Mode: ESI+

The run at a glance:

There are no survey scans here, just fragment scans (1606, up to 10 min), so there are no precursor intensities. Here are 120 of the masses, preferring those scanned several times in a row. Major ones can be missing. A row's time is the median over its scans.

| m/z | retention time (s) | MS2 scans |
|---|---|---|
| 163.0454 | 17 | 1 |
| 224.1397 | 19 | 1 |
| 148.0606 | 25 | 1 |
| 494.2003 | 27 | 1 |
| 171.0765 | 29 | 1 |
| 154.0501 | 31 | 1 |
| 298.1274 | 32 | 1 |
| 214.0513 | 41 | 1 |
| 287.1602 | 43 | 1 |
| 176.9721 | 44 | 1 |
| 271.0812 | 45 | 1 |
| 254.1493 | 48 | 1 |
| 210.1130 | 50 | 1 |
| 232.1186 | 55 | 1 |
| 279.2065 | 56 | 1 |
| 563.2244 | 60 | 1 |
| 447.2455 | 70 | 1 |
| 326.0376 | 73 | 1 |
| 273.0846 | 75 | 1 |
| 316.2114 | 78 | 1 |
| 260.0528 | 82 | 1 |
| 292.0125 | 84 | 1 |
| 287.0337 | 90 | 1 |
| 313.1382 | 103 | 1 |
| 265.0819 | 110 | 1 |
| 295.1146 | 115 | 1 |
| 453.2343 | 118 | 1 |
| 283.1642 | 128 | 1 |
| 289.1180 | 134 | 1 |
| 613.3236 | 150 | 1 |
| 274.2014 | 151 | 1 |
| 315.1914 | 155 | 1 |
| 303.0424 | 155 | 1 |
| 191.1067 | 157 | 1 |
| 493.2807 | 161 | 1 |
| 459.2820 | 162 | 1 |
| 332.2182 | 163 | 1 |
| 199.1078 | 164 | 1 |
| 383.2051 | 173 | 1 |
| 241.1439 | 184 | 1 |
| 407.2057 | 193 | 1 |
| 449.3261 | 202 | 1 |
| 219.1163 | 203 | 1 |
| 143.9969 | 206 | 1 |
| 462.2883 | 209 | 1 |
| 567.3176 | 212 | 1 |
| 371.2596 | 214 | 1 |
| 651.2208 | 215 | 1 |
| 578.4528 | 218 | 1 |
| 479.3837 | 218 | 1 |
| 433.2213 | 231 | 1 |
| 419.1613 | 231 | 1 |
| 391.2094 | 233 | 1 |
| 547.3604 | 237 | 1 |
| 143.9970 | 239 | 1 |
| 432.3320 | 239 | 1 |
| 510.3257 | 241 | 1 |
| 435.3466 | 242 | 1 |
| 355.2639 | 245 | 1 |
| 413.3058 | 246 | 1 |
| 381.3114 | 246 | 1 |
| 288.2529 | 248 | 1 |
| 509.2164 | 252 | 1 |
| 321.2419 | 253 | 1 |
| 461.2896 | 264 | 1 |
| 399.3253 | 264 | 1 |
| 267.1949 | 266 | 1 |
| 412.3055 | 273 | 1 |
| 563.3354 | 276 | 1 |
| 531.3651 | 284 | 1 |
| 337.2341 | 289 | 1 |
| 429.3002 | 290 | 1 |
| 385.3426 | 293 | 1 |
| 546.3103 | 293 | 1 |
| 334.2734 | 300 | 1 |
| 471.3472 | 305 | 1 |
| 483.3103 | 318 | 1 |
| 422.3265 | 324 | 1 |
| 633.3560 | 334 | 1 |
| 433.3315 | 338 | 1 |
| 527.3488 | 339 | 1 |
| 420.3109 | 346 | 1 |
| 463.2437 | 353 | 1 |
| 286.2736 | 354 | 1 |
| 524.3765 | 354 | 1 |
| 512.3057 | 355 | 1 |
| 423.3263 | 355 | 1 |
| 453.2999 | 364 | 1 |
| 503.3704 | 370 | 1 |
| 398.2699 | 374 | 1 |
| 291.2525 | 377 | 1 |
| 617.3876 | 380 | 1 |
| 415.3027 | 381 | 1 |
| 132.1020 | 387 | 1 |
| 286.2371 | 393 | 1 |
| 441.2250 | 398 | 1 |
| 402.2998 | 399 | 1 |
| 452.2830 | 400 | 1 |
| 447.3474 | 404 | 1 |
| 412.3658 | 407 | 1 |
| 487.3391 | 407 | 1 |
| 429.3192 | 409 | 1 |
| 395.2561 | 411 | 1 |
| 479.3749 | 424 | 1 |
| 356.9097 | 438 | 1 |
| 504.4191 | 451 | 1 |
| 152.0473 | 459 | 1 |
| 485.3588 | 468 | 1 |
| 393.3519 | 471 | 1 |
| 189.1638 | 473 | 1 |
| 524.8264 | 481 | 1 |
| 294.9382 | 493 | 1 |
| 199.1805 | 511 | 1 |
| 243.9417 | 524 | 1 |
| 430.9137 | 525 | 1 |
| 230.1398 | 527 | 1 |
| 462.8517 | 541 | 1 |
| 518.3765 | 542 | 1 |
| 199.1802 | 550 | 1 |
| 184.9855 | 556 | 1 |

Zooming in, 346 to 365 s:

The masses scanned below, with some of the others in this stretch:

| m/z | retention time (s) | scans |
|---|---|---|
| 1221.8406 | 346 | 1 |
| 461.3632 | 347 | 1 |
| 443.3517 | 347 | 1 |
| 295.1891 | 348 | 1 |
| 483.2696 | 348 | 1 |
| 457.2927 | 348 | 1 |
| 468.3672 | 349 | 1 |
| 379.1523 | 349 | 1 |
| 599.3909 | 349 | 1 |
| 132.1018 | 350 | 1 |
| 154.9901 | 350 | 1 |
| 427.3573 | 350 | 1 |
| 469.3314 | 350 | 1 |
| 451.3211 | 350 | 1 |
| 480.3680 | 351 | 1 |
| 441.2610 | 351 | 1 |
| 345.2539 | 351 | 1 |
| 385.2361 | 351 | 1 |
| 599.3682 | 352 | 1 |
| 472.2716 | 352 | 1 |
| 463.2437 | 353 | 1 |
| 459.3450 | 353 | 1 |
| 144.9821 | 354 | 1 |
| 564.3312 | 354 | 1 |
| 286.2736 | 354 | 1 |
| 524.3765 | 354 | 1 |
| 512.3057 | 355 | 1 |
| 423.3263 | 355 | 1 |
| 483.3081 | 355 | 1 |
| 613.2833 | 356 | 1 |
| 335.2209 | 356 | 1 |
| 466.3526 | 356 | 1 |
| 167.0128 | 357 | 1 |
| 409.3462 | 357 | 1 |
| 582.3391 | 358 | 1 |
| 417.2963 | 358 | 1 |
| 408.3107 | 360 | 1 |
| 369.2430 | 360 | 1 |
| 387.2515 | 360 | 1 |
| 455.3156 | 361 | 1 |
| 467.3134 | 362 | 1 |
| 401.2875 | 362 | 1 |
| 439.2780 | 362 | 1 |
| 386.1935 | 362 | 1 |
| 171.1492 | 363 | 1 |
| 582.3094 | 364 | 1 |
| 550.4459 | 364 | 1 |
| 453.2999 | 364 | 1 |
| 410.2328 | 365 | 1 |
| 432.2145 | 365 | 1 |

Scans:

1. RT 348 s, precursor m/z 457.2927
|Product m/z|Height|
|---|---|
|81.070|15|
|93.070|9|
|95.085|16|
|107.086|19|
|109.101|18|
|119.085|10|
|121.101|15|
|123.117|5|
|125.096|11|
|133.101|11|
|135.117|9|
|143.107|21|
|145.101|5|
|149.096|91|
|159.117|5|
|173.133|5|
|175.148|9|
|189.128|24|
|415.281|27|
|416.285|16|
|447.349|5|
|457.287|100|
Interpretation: Losses from the precursor: C2H2O to 415.281. Fragments with one fitting formula: 173.133 C13H17+, 159.117 C12H15+, 145.101 C11H13+, 135.117 C10H15+, 133.101 C10H13+, 125.096 C8H13O+, 123.117 C9H15+, 121.101 C9H13+, 119.085 C9H11+, 109.101 C8H13+, 107.086 C8H11+, 95.085 C7H11+, 93.070 C7H9+, 81.070 C6H9+. Ranked ion formulas (unconfirmed): C26H42NaO5+ 0.11; C23H41N2O7+ 0.08. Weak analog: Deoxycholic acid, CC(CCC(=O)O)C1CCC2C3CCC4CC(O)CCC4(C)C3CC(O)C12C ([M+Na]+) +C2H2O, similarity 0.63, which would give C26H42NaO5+.

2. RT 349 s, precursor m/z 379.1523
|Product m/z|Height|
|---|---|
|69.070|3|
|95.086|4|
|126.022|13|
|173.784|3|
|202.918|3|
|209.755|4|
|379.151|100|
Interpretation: Best ion formula, uncertain: C21H24NaO5+. A better scan would help confirm this.

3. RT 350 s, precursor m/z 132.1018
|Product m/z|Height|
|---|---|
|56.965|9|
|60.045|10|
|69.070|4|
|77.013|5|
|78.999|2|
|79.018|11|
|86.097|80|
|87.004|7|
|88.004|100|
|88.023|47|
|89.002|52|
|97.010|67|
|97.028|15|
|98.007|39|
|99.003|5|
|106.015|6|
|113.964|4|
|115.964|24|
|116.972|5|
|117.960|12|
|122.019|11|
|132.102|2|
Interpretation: Likely formula C6H13NO2 ([M+H]+, ion C6H14NO2+). Much of the strong signal is not assigned to this ion.

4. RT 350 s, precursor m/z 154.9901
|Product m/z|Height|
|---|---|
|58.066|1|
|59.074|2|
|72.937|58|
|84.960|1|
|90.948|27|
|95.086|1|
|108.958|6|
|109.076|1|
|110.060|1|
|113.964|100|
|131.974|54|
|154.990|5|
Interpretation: Likely inorganic or metal-containing ion.

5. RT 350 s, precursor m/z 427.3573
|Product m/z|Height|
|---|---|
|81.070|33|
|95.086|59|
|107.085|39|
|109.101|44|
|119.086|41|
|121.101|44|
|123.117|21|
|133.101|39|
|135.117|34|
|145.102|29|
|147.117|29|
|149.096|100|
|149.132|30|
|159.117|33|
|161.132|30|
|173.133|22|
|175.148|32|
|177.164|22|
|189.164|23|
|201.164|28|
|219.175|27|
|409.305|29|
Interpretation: Fragments with one fitting formula: 173.133 C13H17+, 161.132 C12H17+, 159.117 C12H15+, 149.132 C11H17+, 147.117 C11H15+, 145.102 C11H13+, 135.117 C10H15+, 133.101 C10H13+, 123.117 C9H15+, 121.101 C9H13+, 119.086 C9H11+, 109.101 C8H13+, 107.085 C8H11+, 95.086 C7H11+, 81.070 C6H9+.

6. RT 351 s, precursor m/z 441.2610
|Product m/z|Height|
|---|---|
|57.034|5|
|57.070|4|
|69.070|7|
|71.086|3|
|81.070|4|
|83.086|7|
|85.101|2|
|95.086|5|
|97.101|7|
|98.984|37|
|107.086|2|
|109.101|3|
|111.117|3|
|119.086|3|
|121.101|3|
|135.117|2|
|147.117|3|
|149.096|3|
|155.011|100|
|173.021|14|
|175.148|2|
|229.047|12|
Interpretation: A weak lead: LPG O-14:1, C20H41O8P, [M+H]+.
Peak formulas, by exact mass: 229.047 = C6H14O7P+; 173.021 = C3H10O6P+; 155.011 = C3H8O5P+; 98.984 = H4O4P+; 97.101 = C7H13+; 95.086 = C7H11+; 83.086 = C6H11+; 69.070 = C5H9+; 57.070 = C4H9+; 57.034 = C3H5O+

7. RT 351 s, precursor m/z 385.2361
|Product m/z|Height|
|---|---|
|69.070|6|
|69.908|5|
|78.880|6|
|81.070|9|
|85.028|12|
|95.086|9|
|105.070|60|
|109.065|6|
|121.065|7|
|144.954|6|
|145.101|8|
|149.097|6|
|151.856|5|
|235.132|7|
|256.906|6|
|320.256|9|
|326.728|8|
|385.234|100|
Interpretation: Fragments with one fitting formula: 145.101 C11H13+, 121.065 C8H9O+, 105.070 C8H9+, 95.086 C7H11+, 85.028 C4H5O2+, 81.070 C6H9+, 69.070 C5H9+. Ranked ion formulas (unconfirmed): C24H33O4+ 0.25.

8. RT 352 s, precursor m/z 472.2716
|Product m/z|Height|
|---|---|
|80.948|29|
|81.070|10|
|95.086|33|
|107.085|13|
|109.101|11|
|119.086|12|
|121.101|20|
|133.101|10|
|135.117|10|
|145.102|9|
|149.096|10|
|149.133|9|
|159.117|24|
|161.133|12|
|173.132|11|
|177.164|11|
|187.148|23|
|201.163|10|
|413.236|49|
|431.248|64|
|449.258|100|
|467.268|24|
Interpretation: Fragments with one fitting formula: 173.132 C13H17+, 161.133 C12H17+, 159.117 C12H15+, 149.133 C11H17+, 145.102 C11H13+, 135.117 C10H15+, 133.101 C10H13+, 121.101 C9H13+, 119.086 C9H11+, 109.101 C8H13+, 107.085 C8H11+, 95.086 C7H11+, 81.070 C6H9+.

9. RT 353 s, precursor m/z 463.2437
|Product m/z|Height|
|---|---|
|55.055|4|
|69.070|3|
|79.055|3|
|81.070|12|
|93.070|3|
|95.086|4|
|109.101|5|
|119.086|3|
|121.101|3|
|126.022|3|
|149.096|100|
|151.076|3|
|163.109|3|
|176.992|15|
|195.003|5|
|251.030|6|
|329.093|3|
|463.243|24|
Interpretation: Appears at about the same time as scan 6, and the two masses fit one molecule, C20H41O8P, as [M+H]+ there and [M+Na]+ here. Probably LPG O-14:1, C20H41O8P, as [M+Na]+.
Peak formulas, by exact mass: 463.243 = C20H41NaO8P+ precursor; 251.030 = C6H13NaO7P+; 195.003 = C3H9NaO6P+; 176.992 = C3H7NaO5P+; 149.096 = C10H13O+; 109.101 = C8H13+; 81.070 = C6H9+

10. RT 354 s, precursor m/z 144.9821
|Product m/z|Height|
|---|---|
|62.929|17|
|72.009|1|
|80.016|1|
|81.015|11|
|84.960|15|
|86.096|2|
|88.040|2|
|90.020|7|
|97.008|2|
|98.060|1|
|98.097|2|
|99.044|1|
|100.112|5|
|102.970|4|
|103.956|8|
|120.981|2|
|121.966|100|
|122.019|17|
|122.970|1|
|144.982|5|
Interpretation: Likely inorganic or metal-containing ion. A better scan would help confirm this.

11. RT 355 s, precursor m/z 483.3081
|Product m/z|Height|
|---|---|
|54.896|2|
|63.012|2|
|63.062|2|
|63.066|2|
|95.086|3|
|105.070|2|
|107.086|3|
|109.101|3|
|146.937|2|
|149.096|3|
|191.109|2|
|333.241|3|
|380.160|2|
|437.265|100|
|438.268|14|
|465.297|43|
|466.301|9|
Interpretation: Losses from the precursor: H2O to 465.297, C2H6O to 437.265. Ranked ion formulas (unconfirmed): C25H43N2O7+ 0.47.

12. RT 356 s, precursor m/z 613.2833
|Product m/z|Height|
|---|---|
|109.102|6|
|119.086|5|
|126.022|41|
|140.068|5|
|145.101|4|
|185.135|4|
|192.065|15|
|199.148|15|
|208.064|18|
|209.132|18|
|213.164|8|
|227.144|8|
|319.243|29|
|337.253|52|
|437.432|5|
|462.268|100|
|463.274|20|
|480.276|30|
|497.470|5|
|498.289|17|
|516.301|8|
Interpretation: [M+NH4]+ of C26H45NO10S2; a weak lead is 3-Sulfocholyltaurine, CC(CCC(=O)NCCS(=O)(=O)O)C1CCC2C3C(O)CC4CC(OS(=O)(=O)O)CCC4(C)C3CC(O)C12C or something close to it.
Peak formulas, by exact mass: 516.301 = C26H46NO7S+ (loss of H3NO3S); 463.274 = C23H43O7S+; 462.268 = C22H40NO9+; 227.144 = C16H19O+; 213.164 = C16H21+; 208.064 = C7H14NO4S+; 199.148 = C15H19+; 192.065 = C10H10NO3+; 185.135 = C11H21S+; 145.101 = C11H13+; 126.022 = C2H8NO3S+; 119.086 = C9H11+; 109.102 = C8H13+
Possible structures for C26H45NO10S2 [M+NH4]+ (probability): 3-Sulfocholyltaurine, CC(CCC(=O)NCCS(=O)(=O)O)C1CCC2C3C(O)CC4CC(OS(=O)(=O)O)CCC4(C)C3CC(O)C12C: 14%; CC(CCC(=O)NCCS(=O)(=O)O)C1CCC2C3C(OS(=O)(=O)O)CC4CC(O)CCC4(C)C3CC(O)C12C: 14%; CC(CCC(=O)NCCS(=O)(=O)O)C1CCC2C3C(O)CC4CC(O)CCC4(C)C3CC(OS(=O)(=O)O)C12C (in silico): 3%; something else: 69%

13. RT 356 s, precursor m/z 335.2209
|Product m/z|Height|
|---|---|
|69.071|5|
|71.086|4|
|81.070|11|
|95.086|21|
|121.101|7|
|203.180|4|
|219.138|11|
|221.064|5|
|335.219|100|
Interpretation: Losses from the precursor: C5H8O4 to 203.180. Ranked ion formulas (unconfirmed): C20H31O4+ 0.86. If right, neutral C20H30O4, [M+H]+. If C20H31O4+: assigned product ions: 219.138 C14H19O2+, 203.180 C15H23+, 121.101 C9H13+, 95.086 C7H11+, 81.070 C6H9+, 71.086 C5H11+, 69.071 C5H9+.

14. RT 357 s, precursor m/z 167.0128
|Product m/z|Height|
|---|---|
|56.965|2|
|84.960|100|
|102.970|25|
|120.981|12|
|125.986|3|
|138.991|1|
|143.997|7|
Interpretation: Reads as calcium adduct ion (CaC5H7N2O2+).

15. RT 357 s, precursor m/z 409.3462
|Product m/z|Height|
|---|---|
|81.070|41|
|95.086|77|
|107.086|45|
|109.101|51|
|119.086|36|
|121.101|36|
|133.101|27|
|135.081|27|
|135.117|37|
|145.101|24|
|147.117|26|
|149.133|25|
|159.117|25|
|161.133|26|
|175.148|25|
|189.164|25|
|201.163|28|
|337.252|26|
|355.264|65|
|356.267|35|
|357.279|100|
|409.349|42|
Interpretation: Fragments with one fitting formula: 161.133 C12H17+, 159.117 C12H15+, 149.133 C11H17+, 147.117 C11H15+, 145.101 C11H13+, 135.117 C10H15+, 133.101 C10H13+, 121.101 C9H13+, 119.086 C9H11+, 109.101 C8H13+, 107.086 C8H11+, 95.086 C7H11+, 81.070 C6H9+.

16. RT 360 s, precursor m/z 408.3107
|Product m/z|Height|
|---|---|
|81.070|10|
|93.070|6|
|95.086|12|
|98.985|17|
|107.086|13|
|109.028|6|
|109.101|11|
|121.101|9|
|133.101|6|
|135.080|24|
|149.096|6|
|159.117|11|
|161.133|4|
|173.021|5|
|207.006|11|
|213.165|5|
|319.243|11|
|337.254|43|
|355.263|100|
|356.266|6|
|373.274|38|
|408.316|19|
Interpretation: [M+NH4]+ of C24H38O4; a weak lead is 7alpha-hydroxy-3-oxo-5beta-cholan-24-oate, CC(CCC(=O)O)C1CCC2C3C(O)CC4CC(=O)CCC4(C)C3CCC12C or something close to it. Class: Steroids and steroid derivatives.
Peak formulas, by exact mass: 408.316 = C24H42NO4+ precursor; 373.274 = C24H37O3+ (loss of H2O + NH3); 355.263 = C24H35O2+ (loss of 2 H2O + NH3); 337.254 = C24H33O+; 319.243 = C24H31+; 213.165 = C16H21+; 161.133 = C12H17+; 159.117 = C12H15+; 149.096 = C10H13O+; 135.080 = C9H11O+; 133.101 = C10H13+; 121.101 = C9H13+; 109.101 = C8H13+; 109.028 = C6H5O2+; 107.086 = C8H11+; 95.086 = C7H11+; 93.070 = C7H9+; 81.070 = C6H9+

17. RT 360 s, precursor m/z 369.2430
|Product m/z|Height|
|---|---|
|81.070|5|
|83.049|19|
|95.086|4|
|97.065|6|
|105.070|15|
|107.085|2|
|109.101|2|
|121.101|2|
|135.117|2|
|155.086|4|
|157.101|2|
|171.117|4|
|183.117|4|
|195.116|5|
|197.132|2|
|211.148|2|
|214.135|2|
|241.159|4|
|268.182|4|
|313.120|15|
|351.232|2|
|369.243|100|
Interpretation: Best ion formula, uncertain: C24H33O3+.
Peak formulas, by exact mass: 369.243 = C24H33O3+ precursor; 351.232 = C24H31O2+ (loss of H2O); 268.182 = C19H24O+•; 241.159 = C17H21O+; 214.135 = C15H18O+•; 211.148 = C16H19+; 197.132 = C15H17+; 195.116 = C15H15+; 183.117 = C14H15+; 171.117 = C13H15+; 157.101 = C12H13+; 155.086 = C12H11+; 135.117 = C10H15+; 121.101 = C9H13+; 109.101 = C8H13+; 107.085 = C8H11+; 105.070 = C8H9+; 97.065 = C6H9O+; 95.086 = C7H11+; 83.049 = C5H7O+; 81.070 = C6H9+

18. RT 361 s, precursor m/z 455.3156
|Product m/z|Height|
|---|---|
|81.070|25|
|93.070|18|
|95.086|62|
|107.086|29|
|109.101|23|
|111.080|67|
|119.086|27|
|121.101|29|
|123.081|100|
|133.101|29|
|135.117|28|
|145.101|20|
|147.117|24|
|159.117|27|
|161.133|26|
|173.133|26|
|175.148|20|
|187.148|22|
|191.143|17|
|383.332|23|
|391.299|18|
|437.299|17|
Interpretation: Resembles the [M+H-H2O]+ spectrum of enoxolone (CC1(C(=O)O)CCC2(C)CCC3(C)C(=CC(=O)C4C5(C)CCC(O)C(C)(C)C5CCC43C)C2C1, m/z 453.3363); the precursor differs by +O -CH2. Ion formula C29H43O4+. Treat the relationship as a lead only.
Peak formulas, by exact mass: 191.143 = C13H19O+; 187.148 = C14H19+; 175.148 = C13H19+; 173.133 = C13H17+; 161.133 = C12H17+; 159.117 = C12H15+; 147.117 = C11H15+; 145.101 = C11H13+; 135.117 = C10H15+; 133.101 = C10H13+; 123.081 = C8H11O+; 121.101 = C9H13+; 119.086 = C9H11+; 111.080 = C7H11O+; 109.101 = C8H13+; 107.086 = C8H11+; 95.086 = C7H11+; 93.070 = C7H9+; 81.070 = C6H9+

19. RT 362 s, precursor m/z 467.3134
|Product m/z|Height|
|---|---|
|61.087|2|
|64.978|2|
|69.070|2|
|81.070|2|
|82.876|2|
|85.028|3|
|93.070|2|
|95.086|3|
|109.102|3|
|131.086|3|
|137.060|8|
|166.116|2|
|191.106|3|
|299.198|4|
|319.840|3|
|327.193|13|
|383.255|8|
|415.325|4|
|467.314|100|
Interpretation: Ranked ion formulas (unconfirmed): C23H48O7P+ 0.66. If right, neutral C23H47O7P, [M+H]+. If C23H48O7P+: fragment formulas: 383.255 C18H40O6P+, 327.193 C14H32O6P+, 299.198 C13H32O5P+, 191.106 C12H15O2+, 137.060 C8H9O2+, 131.086 C10H11+, 109.102 C8H13+, 95.086 C7H11+, 93.070 C7H9+, 85.028 C4H5O2+, 81.070 C6H9+, 69.070 C5H9+.

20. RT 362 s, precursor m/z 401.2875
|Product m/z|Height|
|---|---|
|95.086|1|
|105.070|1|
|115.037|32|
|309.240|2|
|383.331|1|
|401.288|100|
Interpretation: Likely formula C20H42O6 ([M+Na]+, ion C20H42NaO6+).
Peak formulas, by exact mass: 401.288 = C20H42NaO6+ precursor; 309.240 = C17H34NaO3+ (loss of C3H8O3); 115.037 = C3H8NaO3+

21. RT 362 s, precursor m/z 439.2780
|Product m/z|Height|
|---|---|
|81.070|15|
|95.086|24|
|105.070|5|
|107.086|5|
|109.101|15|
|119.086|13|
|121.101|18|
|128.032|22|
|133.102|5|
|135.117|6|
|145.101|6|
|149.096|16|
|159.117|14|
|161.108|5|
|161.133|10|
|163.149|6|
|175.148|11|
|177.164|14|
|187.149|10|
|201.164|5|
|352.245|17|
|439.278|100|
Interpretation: Best ion formula, uncertain: C21H40N2NaO6+.
Peak formulas, by exact mass: 439.278 = C21H40N2NaO6+ precursor; 352.245 = C18H35NNaO4+ (loss of C3H5NO2); 201.164 = C15H21+; 187.149 = C14H19+; 177.164 = C13H21+; 175.148 = C13H19+; 163.149 = C12H19+; 161.133 = C12H17+; 161.108 = C10H13N2+; 159.117 = C12H15+; 149.096 = C10H13O+; 145.101 = C11H13+; 135.117 = C10H15+; 133.102 = C10H13+; 128.032 = C3H7NNaO3+; 121.101 = C9H13+; 119.086 = C9H11+; 109.101 = C8H13+; 107.086 = C8H11+; 105.070 = C8H9+; 95.086 = C7H11+; 81.070 = C6H9+

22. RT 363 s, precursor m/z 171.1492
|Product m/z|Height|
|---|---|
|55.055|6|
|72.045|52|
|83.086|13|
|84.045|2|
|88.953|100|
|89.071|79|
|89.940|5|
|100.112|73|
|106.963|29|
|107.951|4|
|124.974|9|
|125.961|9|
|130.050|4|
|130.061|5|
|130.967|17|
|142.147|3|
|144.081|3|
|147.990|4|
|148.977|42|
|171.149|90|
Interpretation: Likely formula C9H18N2O ([M+H]+, ion C9H19N2O+).
Peak formulas, by exact mass: 171.149 = C9H19N2O+ precursor; 100.112 = C6H14N+ (loss of C3H5NO); 89.071 = C3H9N2O+ (loss of C6H10); 83.086 = C6H11+ (loss of C3H8N2O); 72.045 = C3H6NO+ (loss of C6H13N); 55.055 = C4H7+
Possible structures for C9H18N2O [M+H]+ (probability): 3-Cyclohexyl-1,1-dimethylurea, CN(C)C(=O)NC1CCCCC1: 33%; 1-Cyclohexyl-3-ethylurea, CCNC(=O)NC1CCCCC1: 4%; something else: 63%

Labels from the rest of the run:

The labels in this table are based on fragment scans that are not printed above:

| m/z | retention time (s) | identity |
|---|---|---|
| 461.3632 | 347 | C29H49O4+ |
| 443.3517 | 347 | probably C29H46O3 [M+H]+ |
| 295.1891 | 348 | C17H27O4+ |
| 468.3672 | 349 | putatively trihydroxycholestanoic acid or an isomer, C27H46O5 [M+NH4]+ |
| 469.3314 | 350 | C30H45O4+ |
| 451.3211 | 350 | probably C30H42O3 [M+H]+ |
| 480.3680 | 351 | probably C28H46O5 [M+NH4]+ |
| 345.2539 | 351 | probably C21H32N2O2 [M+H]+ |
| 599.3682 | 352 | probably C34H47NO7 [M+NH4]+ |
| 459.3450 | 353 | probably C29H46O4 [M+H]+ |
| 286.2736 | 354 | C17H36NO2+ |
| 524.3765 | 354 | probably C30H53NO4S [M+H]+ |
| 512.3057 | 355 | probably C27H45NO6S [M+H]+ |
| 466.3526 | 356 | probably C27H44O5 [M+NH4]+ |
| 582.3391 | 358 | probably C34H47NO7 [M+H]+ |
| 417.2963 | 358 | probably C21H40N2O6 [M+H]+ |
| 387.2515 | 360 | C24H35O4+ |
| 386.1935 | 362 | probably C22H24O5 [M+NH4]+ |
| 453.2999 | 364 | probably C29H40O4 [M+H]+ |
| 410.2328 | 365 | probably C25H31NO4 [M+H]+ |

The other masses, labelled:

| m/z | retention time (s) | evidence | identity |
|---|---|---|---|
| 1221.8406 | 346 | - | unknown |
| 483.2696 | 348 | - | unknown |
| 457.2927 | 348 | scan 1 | unknown |
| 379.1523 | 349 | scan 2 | tentatively C21H24NaO5+ |
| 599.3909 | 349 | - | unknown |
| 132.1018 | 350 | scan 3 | probably C6H13NO2 [M+H]+ (the spectrum may be mixed) |
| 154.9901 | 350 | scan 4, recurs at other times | probably an inorganic or metal-containing ion (perhaps background, or a peak's tail) |
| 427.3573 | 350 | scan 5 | unknown |
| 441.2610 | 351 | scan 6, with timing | probably [M+H]+ of the molecule that gives 463.2437 (likely LPG O-14:1) |
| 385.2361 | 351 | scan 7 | unknown |
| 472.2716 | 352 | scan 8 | unknown |
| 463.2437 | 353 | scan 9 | likely LPG O-14:1, C20H41O8P [M+Na]+ |
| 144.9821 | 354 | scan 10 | probably an inorganic or metal-containing ion |
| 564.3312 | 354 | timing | probably [M+H-H2O]+ of the molecule that gives 599.3682 (C34H47NO7) |
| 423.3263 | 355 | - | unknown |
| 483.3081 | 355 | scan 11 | unknown |
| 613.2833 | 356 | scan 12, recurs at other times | tentatively 3-Sulfocholyltaurine or an isomer, C26H45NO10S2 [M+NH4]+ (perhaps background, or a peak's tail) |
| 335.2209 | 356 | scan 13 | unknown |
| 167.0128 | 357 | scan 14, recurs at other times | probably a calcium adduct ion (perhaps background, or a peak's tail) |
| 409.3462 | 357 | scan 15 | unknown |
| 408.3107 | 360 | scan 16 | tentatively 7alpha-hydroxy-3-oxo-5beta-cholan-24-oate or an isomer, C24H38O4 [M+NH4]+ |
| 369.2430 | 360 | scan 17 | tentatively C24H33O3+ |
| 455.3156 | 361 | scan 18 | C29H43O4+ |
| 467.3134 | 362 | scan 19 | unknown |
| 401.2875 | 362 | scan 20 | probably C20H42O6 [M+Na]+ |
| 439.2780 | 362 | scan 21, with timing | probably [M+Na]+ of the molecule that gives 417.2963 (C21H40N2O6) |
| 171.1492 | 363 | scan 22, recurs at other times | probably C9H18N2O [M+H]+ (perhaps background, or a peak's tail) |
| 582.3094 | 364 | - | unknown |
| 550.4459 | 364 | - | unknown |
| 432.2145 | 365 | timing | probably [M+Na]+ of the molecule that gives 410.2328 (C25H31NO4) |

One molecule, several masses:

- At 352 s, 2 masses probably come from one molecule, C34H47NO7: 599.3682 [M+NH4]+ and 564.3312 [M+H-H2O]+.
- At 353 s, 2 masses probably come from one molecule, likely LPG O-14:1 (C20H41O8P): 463.2437 [M+Na]+ and 441.2610 [M+H]+.
- At 358 s, 2 masses probably come from one molecule, C21H40N2O6: 417.2963 [M+H]+ and 439.2780 [M+Na]+.
- At 365 s, 2 masses probably come from one molecule, C25H31NO4: 410.2328 [M+H]+ and 432.2145 [M+Na]+.